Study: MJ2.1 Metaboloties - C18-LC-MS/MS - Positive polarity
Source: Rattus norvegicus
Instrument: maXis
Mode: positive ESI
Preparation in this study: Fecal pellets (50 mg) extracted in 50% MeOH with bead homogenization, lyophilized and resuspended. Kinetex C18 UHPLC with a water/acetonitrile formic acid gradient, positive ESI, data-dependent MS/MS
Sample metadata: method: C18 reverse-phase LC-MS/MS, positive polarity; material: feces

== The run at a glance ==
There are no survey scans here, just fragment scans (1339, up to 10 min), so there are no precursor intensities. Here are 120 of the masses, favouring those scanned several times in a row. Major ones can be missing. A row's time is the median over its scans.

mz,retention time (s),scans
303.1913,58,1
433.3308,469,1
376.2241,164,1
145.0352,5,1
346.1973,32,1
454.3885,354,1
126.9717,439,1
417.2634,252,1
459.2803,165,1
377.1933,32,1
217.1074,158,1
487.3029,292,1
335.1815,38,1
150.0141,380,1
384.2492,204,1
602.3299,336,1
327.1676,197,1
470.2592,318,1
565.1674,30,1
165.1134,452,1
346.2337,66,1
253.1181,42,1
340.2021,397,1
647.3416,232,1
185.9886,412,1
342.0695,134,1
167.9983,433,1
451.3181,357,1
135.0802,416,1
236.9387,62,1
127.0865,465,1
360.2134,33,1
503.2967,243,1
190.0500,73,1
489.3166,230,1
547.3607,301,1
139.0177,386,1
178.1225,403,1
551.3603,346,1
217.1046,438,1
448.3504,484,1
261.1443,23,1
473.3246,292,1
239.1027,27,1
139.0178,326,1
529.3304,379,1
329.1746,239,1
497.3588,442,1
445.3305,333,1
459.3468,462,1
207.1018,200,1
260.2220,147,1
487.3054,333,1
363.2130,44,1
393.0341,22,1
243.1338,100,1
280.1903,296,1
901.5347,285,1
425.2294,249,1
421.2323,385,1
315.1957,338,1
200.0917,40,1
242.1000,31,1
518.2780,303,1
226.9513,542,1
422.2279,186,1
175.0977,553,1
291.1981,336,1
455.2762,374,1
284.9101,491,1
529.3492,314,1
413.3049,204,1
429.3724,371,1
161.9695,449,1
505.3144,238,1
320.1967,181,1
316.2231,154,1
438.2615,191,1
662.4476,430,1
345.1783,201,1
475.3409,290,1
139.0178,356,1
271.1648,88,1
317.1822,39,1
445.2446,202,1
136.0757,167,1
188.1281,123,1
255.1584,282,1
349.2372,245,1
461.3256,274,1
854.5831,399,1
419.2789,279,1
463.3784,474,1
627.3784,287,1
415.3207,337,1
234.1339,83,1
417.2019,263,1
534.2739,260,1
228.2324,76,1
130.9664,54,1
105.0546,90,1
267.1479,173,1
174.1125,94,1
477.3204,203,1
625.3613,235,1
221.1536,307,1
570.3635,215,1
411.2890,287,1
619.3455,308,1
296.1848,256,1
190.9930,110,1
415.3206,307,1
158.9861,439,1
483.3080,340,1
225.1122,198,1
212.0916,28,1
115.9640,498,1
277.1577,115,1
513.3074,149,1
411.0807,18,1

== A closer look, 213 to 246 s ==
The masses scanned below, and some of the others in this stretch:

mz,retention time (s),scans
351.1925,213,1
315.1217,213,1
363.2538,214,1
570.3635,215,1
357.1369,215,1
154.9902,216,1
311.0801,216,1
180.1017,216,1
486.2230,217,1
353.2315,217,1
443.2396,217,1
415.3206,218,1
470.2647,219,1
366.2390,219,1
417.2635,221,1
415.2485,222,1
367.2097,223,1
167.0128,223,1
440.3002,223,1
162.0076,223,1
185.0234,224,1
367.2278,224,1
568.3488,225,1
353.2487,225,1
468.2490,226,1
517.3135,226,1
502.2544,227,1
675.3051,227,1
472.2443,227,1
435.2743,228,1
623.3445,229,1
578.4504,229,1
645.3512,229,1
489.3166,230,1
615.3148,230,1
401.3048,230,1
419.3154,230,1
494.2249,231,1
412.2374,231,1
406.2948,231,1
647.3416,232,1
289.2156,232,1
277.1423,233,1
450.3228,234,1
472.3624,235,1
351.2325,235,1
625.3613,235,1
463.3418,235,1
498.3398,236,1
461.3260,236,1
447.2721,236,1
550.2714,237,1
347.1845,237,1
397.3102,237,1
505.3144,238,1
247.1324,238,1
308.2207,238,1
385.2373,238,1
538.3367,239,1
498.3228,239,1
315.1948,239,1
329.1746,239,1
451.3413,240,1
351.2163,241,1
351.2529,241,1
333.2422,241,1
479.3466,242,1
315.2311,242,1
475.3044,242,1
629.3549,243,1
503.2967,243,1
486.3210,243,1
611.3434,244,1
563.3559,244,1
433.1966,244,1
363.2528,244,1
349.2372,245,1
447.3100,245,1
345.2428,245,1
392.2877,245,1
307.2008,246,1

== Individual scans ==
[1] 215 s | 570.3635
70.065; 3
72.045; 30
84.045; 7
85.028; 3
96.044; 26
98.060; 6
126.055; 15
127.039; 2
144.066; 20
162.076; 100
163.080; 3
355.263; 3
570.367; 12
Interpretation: Ion formula C30H52NO9+; adduct and structure open. Estimated probability 0.96.
Annotated peaks:
- 72.045 C3H6NO+
- 84.045 C4H6NO+
- 96.044 C5H6NO+
- 98.060 C5H8NO+
- 126.055 C6H8NO2+
- 144.066 C6H10NO3+
- 162.076 C6H12NO4+
- 570.367 precursor

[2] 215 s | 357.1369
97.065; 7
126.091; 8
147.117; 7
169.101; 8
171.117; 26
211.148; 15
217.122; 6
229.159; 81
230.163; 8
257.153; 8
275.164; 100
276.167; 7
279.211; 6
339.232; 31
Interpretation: Small ions: 171.117 C13H15+, 169.101 C13H13+, 147.117 C11H15+, 126.091 C7H12NO+, 97.065 C6H9O+.

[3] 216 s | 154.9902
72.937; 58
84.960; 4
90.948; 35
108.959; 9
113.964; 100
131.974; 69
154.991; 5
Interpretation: Likely inorganic or metal-containing ion. Estimated probability 0.80.

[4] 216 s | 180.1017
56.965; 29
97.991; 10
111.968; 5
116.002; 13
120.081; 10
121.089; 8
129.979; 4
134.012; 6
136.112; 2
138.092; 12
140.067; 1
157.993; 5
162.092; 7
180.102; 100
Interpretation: Ion formula C10H14NO2+; adduct and structure open.

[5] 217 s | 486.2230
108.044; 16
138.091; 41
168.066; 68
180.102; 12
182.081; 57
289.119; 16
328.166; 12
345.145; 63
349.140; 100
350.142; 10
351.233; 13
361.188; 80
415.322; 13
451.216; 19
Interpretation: Small ions: 168.066 C8H10NO3+, 138.091 C8H12NO+, 108.044 C6H6NO+. Formula candidates: C25H32N3O7+, score 0.38.

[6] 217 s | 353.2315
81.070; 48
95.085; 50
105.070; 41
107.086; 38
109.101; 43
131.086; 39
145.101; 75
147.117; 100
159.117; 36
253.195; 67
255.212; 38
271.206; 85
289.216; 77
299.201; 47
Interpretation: Ion C20H33O5+, likely [M+H]+ of C20H32O5; structure open. Estimated probability 0.96.
Annotated peaks:
- 81.070 C6H9+
- 95.085 C7H11+
- 105.070 C8H9+
- 107.086 C8H11+
- 109.101 C8H13+
- 131.086 C10H11+
- 145.101 C11H13+
- 147.117 C11H15+
- 159.117 C12H15+
- 253.195 C19H25+
- 255.212 C19H27+
- 271.206 C19H27O+
- 289.216 C19H29O2+ loss of CH2O2 + H2O
- 299.201 C20H27O2+ loss of 3 H2O

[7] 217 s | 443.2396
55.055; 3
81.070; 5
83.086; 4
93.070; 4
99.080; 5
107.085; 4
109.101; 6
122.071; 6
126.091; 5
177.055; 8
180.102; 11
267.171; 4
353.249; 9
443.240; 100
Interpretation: Small ions: 126.091 C7H12NO+, 122.071 C6H8N3+, 109.101 C8H13+, 107.085 C8H11+, 99.080 C6H11O+, 93.070 C7H9+, 83.086 C6H11+, 81.070 C6H9+, 55.055 C4H7+.

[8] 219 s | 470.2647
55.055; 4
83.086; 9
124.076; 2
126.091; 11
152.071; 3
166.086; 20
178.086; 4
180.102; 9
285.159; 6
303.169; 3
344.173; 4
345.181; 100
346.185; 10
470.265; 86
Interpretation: Ion formula C26H36N3O5+; adduct and structure open. Possibly formed in the source. Estimated probability 0.91.
Annotated peaks:
- 55.055 C4H7+
- 83.086 C6H11+
- 126.091 C7H12NO+
- 166.086 C9H12NO2+
- 178.086 C10H12NO2+
- 180.102 C10H14NO2+
- 285.159 C17H21N2O2+
- 345.181 C19H25N2O4+
- 470.265 precursor

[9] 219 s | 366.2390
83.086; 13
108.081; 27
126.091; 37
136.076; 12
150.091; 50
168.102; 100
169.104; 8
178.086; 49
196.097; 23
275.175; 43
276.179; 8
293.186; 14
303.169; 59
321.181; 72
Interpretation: Neutral losses: C2H7N to 321.181, C3H9NO2 to 275.175. Small ions: 150.091 C9H12NO+, 136.076 C8H10NO+, 126.091 C7H12NO+, 108.081 C7H10N+, 83.086 C6H11+.

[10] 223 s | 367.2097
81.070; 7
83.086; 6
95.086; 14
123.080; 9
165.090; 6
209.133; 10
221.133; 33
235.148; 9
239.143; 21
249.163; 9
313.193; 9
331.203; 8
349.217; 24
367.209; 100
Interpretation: Tentative composition C18H32NaO6+. A better scan would help confirm this.

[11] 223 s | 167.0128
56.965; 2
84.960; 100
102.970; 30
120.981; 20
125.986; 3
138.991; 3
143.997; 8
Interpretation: Likely inorganic or metal-containing ion. Estimated probability 0.80.

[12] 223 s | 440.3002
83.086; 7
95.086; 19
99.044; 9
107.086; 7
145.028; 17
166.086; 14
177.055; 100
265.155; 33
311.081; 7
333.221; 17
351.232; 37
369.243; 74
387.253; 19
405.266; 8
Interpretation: Ion C24H42NO6+, likely [M+NH4]+ of C24H38O6; structure open. Estimated probability 0.93.
Annotated peaks:
- 83.086 C6H11+
- 95.086 C7H11+
- 99.044 C5H7O2+
- 107.086 C8H11+
- 145.028 C9H5O2+
- 166.086 C9H12NO2+
- 177.055 C10H9O3+
- 351.232 C24H31O2+
- 369.243 C24H33O3+
- 387.253 C24H35O4+ loss of 2 H2O + NH3

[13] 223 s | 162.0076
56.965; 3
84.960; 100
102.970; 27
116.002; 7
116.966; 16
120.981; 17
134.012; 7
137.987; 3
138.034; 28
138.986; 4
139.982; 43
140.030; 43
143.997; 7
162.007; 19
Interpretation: Likely inorganic or metal-containing ion. Estimated probability 0.80.

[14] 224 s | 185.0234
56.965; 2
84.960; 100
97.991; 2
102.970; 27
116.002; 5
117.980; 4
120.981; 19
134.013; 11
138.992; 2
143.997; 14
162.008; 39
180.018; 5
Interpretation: Probably not a sample metabolite as such: calcium adduct ion, CaC5H9N2O3+. Estimated probability 0.93.

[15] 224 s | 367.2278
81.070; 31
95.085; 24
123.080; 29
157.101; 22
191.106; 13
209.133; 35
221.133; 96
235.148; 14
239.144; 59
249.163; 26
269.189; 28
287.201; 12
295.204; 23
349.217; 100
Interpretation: Tentative composition C24H31O3+. Estimated probability 0.60.
Annotated peaks:
- 81.070 C6H9+
- 95.085 C7H11+
- 123.080 C8H11O+
- 157.101 C12H13+
- 191.106 C12H15O2+
- 209.133 C16H17+
- 221.133 C17H17+
- 235.148 C18H19+
- 239.144 C17H19O+
- 269.189 C19H25O+ loss of C5H6O2
- 287.201 C19H27O2+ loss of C5H4O
- 349.217 C24H29O2+ loss of H2O

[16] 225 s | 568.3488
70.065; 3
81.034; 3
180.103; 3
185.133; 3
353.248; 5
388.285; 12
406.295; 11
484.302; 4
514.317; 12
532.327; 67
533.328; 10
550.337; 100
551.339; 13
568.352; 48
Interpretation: Neutral losses: H2O to 550.337, 2 H2O to 532.327, 3 H2O to 514.317, C6H12O6 to 388.285.

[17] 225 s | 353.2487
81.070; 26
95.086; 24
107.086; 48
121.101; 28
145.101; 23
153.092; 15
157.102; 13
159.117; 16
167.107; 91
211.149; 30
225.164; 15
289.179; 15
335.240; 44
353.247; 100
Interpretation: Tentative composition C24H33O2+. Estimated probability 0.78.
Annotated peaks:
- 81.070 C6H9+
- 95.086 C7H11+
- 107.086 C8H11+
- 121.101 C9H13+
- 145.101 C11H13+
- 153.092 C9H13O2+
- 157.102 C12H13+
- 159.117 C12H15+
- 167.107 C10H15O2+
- 211.149 C16H19+
- 225.164 C17H21+
- 353.247 precursor

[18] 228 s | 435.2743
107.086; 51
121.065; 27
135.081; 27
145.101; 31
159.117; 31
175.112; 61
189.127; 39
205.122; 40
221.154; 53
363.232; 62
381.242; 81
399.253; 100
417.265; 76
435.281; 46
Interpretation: Ion formula C25H39O6+; adduct and structure open. Estimated probability 0.99.
Annotated peaks:
- 107.086 C8H11+
- 121.065 C8H9O+
- 135.081 C9H11O+
- 145.101 C11H13+
- 159.117 C12H15+
- 175.112 C12H15O+
- 189.127 C13H17O+
- 205.122 C13H17O2+
- 221.154 C14H21O2+
- 363.232 C25H31O2+
- 381.242 C25H33O3+ loss of 3 H2O
- 399.253 C25H35O4+ loss of 2 H2O
- 417.265 C25H37O5+ loss of H2O

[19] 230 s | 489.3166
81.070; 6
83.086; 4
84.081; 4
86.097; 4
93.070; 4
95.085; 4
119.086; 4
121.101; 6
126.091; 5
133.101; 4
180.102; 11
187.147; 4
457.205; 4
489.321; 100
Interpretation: Small ions: 133.101 C10H13+, 126.091 C7H12NO+, 121.101 C9H13+, 119.086 C9H11+, 95.085 C7H11+, 93.070 C7H9+, 86.097 C5H12N+, 84.081 C5H10N+, 83.086 C6H11+, 81.070 C6H9+. Formula candidates: C24H45N2O8+, score 0.21.

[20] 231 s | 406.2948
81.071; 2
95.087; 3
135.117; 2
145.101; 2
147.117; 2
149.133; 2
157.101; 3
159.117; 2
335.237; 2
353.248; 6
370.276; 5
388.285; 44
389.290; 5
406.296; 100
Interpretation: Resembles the [M+H]+ spectrum of a known compound (COC(=O)CCC(C)C1CCC2C3CC(=O)C4CC(O)CCC4(C)C3CCC12C, m/z 405.2999); the precursor differs by +N -CH. That gives C24H39NO4 ([M+H]+). Treat the relationship as a lead only.
Annotated peaks:
- 135.117 C10H15+
- 145.101 C11H13+
- 147.117 C11H15+
- 149.133 C11H17+
- 157.101 C12H13+
- 159.117 C12H15+
- 388.285 C24H38NO3+ loss of H2O
- 406.296 precursor

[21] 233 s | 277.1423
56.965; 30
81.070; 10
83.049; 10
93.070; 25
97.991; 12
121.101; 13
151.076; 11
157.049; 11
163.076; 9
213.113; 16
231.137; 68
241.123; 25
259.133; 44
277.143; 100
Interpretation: Tentative composition C16H21O4+. A better scan would help confirm this. Estimated probability 0.51.
Annotated peaks:
- 81.070 C6H9+
- 83.049 C5H7O+
- 93.070 C7H9+
- 121.101 C9H13+
- 151.076 C9H11O2+
- 157.049 C7H9O4+
- 163.076 C10H11O2+
- 241.123 C16H17O2+ loss of 2 H2O
- 259.133 C16H19O3+ loss of H2O
- 277.143 precursor

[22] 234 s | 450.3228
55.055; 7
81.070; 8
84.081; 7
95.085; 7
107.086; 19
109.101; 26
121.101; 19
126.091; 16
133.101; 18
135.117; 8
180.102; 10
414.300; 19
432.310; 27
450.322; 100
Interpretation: Ion formula C26H44NO5+; adduct and structure open. Estimated probability 1.00.
Annotated peaks:
- 55.055 C4H7+
- 81.070 C6H9+
- 84.081 C5H10N+
- 95.085 C7H11+
- 107.086 C8H11+
- 109.101 C8H13+
- 121.101 C9H13+
- 126.091 C7H12NO+
- 133.101 C10H13+
- 135.117 C10H15+
- 180.102 C10H14NO2+
- 414.300 C26H40NO3+ loss of 2 H2O
- 432.310 C26H42NO4+ loss of H2O
- 450.322 precursor

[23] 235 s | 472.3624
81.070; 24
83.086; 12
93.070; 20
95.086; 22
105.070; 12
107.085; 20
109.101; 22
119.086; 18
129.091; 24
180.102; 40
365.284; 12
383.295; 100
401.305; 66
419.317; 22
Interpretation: Ion formula C26H50NO6+; adduct and structure open. Estimated probability 0.97. Class: Steroids and steroid derivatives.
Annotated peaks:
- 81.070 C6H9+
- 83.086 C6H11+
- 93.070 C7H9+
- 95.086 C7H11+
- 105.070 C8H9+
- 107.085 C8H11+
- 109.101 C8H13+
- 119.086 C9H11+
- 129.091 C7H13O2+
- 180.102 C10H14NO2+
- 383.295 C26H39O2+
- 401.305 C26H41O3+
- 419.317 C26H43O4+ loss of 2 H2O + NH3

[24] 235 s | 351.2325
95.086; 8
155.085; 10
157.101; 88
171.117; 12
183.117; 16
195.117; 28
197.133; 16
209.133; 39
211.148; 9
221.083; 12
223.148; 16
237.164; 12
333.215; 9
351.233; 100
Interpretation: Ion formula C24H31O2+; adduct and structure open. Estimated probability 0.96.
Annotated peaks:
- 95.086 C7H11+
- 155.085 C12H11+
- 157.101 C12H13+
- 171.117 C13H15+
- 183.117 C14H15+
- 195.117 C15H15+
- 197.133 C15H17+
- 209.133 C16H17+
- 211.148 C16H19+
- 223.148 C17H19+
- 237.164 C18H21+
- 351.233 precursor

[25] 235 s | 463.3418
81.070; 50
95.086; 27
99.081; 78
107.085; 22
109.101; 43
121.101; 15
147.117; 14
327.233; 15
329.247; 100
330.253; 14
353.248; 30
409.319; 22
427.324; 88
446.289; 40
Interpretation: Ion formula C28H47O5+; adduct and structure open. Estimated probability 1.00.
Annotated peaks:
- 81.070 C6H9+
- 95.086 C7H11+
- 99.081 C6H11O+
- 107.085 C8H11+
- 109.101 C8H13+
- 121.101 C9H13+
- 147.117 C11H15+
- 329.247 C22H33O2+

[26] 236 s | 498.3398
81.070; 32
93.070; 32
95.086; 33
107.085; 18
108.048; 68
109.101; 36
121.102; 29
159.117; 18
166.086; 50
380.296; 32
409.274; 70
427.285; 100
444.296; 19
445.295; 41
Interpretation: Ion formula C27H48NO7+; adduct and structure open. Estimated probability 0.93. Class: Steroids and steroid derivatives.
Annotated peaks:
- 81.070 C6H9+
- 93.070 C7H9+
- 95.086 C7H11+
- 107.085 C8H11+
- 109.101 C8H13+
- 121.102 C9H13+
- 159.117 C12H15+
- 166.086 C9H12NO2+
- 380.296 C26H38NO+
- 409.274 C27H37O3+
- 427.285 C27H39O4+
- 444.296 C23H42NO7+ loss of C4H6
- 445.295 C27H41O5+ loss of 2 H2O + NH3

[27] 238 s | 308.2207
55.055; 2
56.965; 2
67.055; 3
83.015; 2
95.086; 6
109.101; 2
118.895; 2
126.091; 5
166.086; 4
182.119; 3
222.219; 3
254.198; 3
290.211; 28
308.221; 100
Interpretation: Ion C18H30NO3+, likely [M+H]+ of C18H29NO3; structure open. A better scan would help confirm this. Estimated probability 0.72.
Annotated peaks:
- 55.055 C4H7+
- 67.055 C5H7+
- 95.086 C7H11+
- 109.101 C8H13+
- 126.091 C7H12NO+
- 166.086 C9H12NO2+
- 182.119 C10H16NO2+
- 290.211 C18H28NO2+ loss of H2O
- 308.221 precursor

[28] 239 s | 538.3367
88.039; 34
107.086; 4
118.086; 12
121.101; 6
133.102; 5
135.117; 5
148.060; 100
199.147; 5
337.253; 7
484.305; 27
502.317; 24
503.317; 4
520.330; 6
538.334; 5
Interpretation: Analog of Ser-aMCA (CC(CCC(=O)NC(CO)C(=O)O)C1CCC2C3C(O)C(O)C4CC(O)CCC4(C)C3CCC12C); mass difference +42.0106, +C2H2O. Ion C29H48NO8+, neutral C29H47NO8. The link is tentative.
Annotated peaks:
- 88.039 C3H6NO2+
- 107.086 C8H11+
- 121.101 C9H13+
- 133.102 C10H13+
- 135.117 C10H15+
- 148.060 C5H10NO4+
- 484.305 C29H42NO5+ loss of 3 H2O
- 502.317 C29H44NO6+ loss of 2 H2O
- 538.334 precursor

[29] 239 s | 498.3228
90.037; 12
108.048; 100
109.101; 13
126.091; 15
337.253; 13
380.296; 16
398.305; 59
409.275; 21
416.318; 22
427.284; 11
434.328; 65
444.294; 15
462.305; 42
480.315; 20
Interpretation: Ion C27H48NO5S+, likely [M+H]+ of C27H47NO5S; structure open. Estimated probability 0.93.
Annotated peaks:
- 90.037 C3H8NS+
- 108.048 C3H10NOS+
- 109.101 C8H13+
- 126.091 C7H12NO+
- 337.253 C24H33O+
- 380.296 C26H38NO+
- 398.305 C26H40NO2+
- 416.318 C23H46NO3S+ loss of C4H2O2
- 434.328 C26H44NO4+ loss of CH4OS
- 444.294 C27H42NO2S+ loss of 3 H2O
- 462.305 C27H44NO3S+ loss of 2 H2O
- 480.315 C27H46NO4S+ loss of H2O
Possible structures for C27H47NO5S [M+H]+ (probability):
- CC(CCC(=O)NCCS(C)=O)C1CCC2C3C(O)CC4CC(O)CCC4(C)C3CC(O)C12C 19%
- CC(CCC(=O)NCCS(C)=O)C1CCC2C3C(O)C(O)C4CC(O)CCC4(C)C3CCC12C (in silico) 11%
- other 70%

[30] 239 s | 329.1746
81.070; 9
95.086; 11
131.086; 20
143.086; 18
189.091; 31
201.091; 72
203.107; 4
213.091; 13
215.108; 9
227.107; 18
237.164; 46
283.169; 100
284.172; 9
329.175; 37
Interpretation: Ion formula C20H25O4+; adduct and structure open. Estimated probability 1.00.
Annotated peaks:
- 81.070 C6H9+
- 95.086 C7H11+
- 131.086 C10H11+
- 143.086 C11H11+
- 189.091 C12H13O2+
- 201.091 C13H13O2+
- 203.107 C13H15O2+
- 213.091 C14H13O2+
- 215.108 C14H15O2+
- 227.107 C15H15O2+
- 237.164 C18H21+ loss of C2H4O4
- 283.169 C19H23O2+ loss of CH2O2
- 329.175 precursor

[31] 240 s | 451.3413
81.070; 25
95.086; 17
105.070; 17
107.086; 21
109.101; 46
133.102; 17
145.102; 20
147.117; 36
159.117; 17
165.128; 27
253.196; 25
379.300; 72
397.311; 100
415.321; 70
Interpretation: Ion C27H47O5+, likely [M+H]+ of C27H46O5; structure open. Estimated probability 0.70. Class: Steroids and steroid derivatives.
Annotated peaks:
- 81.070 C6H9+
- 95.086 C7H11+
- 105.070 C8H9+
- 107.086 C8H11+
- 109.101 C8H13+
- 133.102 C10H13+
- 145.102 C11H13+
- 147.117 C11H15+
- 159.117 C12H15+
- 165.128 C11H17O+
- 379.300 C27H39O+
- 397.311 C27H41O2+ loss of 3 H2O
- 415.321 C27H43O3+ loss of 2 H2O

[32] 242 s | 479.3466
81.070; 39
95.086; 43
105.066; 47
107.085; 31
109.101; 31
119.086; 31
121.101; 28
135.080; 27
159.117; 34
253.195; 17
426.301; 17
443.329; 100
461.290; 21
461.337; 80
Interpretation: Ion C27H47N2O5+, likely [M+H]+ of C27H46N2O5; structure open. Estimated probability 0.75. Class: Steroids and steroid derivatives.
Annotated peaks:
- 81.070 C6H9+
- 95.086 C7H11+
- 105.066 C3H9N2O2+
- 107.085 C8H11+
- 109.101 C8H13+
- 119.086 C9H11+
- 121.101 C9H13+
- 135.080 C9H11O+
- 159.117 C12H15+
- 253.195 C19H25+
- 426.301 C27H40NO3+ loss of 2 H2O + NH3
- 461.337 C27H45N2O4+ loss of H2O

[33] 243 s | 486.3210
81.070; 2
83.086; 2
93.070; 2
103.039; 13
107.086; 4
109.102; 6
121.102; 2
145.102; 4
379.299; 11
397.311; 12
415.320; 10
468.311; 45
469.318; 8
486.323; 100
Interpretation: Ion formula C29H44NO5+; adduct and structure open. Estimated probability 0.99.
Annotated peaks:
- 81.070 C6H9+
- 83.086 C6H11+
- 93.070 C7H9+
- 103.039 C4H7O3+
- 107.086 C8H11+
- 109.102 C8H13+
- 121.102 C9H13+
- 145.102 C11H13+
- 379.299 C27H39O+
- 397.311 C27H41O2+ loss of C2H3NO3
- 415.320 C27H43O3+ loss of C2HNO2
- 468.311 C29H42NO4+ loss of H2O
- 486.323 precursor

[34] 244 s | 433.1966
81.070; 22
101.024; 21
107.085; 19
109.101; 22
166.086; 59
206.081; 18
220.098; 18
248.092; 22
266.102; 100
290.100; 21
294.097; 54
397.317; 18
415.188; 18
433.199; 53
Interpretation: Ion formula C22H29N2O7+; adduct and structure open. Estimated probability 0.92.
Annotated peaks:
- 81.070 C6H9+
- 101.024 C4H5O3+
- 107.085 C8H11+
- 109.101 C8H13+
- 166.086 C9H12NO2+
- 206.081 C11H12NO3+
- 248.092 C13H14NO4+
- 266.102 C13H16NO5+
- 294.097 C14H16NO6+
- 415.188 C22H27N2O6+ loss of H2O
- 433.199 precursor

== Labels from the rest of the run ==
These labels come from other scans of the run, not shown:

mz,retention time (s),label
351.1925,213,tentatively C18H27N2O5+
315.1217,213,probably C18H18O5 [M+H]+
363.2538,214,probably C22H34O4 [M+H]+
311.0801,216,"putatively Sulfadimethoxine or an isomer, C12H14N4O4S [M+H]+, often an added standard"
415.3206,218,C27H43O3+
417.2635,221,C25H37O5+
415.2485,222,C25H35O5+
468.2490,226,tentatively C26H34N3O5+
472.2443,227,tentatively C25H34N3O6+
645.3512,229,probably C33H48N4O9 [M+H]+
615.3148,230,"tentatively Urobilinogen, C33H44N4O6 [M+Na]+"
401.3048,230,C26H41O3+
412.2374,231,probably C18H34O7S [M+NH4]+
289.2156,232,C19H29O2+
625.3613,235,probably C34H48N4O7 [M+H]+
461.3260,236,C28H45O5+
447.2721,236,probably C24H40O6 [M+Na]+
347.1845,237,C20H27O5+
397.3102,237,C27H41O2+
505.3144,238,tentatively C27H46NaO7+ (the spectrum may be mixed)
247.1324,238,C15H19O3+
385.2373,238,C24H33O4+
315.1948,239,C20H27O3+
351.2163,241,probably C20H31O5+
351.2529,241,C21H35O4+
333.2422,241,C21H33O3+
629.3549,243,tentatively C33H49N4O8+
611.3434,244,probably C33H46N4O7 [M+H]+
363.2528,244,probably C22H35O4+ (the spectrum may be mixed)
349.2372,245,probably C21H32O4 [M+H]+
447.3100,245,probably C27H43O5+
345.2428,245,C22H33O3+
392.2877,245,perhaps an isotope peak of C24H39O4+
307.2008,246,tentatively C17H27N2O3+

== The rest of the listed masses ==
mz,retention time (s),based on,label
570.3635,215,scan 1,C30H52NO9+
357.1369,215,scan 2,unlabelled
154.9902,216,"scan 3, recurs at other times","probably an inorganic or metal-containing ion (perhaps background, or a peak's tail)"
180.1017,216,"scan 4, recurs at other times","probably C10H14NO2+ (perhaps background, or a peak's tail)"
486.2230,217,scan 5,unlabelled
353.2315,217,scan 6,probably C20H32O5 [M+H]+
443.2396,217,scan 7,unlabelled
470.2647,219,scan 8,probably C26H36N3O5+
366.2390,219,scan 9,unlabelled
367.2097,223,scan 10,tentatively C18H32NaO6+
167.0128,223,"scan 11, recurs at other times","probably an inorganic or metal-containing ion (perhaps background, or a peak's tail)"
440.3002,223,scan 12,probably C24H38O6 [M+NH4]+
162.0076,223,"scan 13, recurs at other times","probably an inorganic or metal-containing ion (perhaps background, or a peak's tail)"
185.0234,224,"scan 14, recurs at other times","probably a calcium adduct ion (perhaps background, or a peak's tail)"
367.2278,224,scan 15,tentatively C24H31O3+
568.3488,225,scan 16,unlabelled
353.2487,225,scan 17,tentatively C24H33O2+
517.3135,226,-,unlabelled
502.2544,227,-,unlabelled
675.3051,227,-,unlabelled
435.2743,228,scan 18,C25H39O6+
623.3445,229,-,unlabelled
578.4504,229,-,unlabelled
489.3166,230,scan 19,unlabelled
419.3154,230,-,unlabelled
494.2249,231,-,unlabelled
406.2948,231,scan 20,probably C24H39NO4 [M+H]+
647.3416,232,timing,probably [M+Na]+ of the molecule that gives 625.3613 (C34H48N4O7)
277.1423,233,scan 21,tentatively C16H21O4+
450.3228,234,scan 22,C26H44NO5+
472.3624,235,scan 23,C26H50NO6+
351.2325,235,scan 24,C24H31O2+
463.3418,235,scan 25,C28H47O5+
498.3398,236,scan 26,C27H48NO7+
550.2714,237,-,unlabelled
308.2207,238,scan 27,probably C18H29NO3 [M+H]+
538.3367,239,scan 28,C29H48NO8+
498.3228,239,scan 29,probably C27H47NO5S [M+H]+
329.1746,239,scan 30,C20H25O4+
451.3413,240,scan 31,probably C27H46O5 [M+H]+
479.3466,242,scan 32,probably C27H46N2O5 [M+H]+
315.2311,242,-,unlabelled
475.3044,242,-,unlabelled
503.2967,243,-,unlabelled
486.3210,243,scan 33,C29H44NO5+
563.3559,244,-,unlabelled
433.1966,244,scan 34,C22H29N2O7+

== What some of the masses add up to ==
- At 235 s, 2 masses probably come from one molecule, C34H48N4O7: 625.3613 [M+H]+ and 647.3416 [M+Na]+.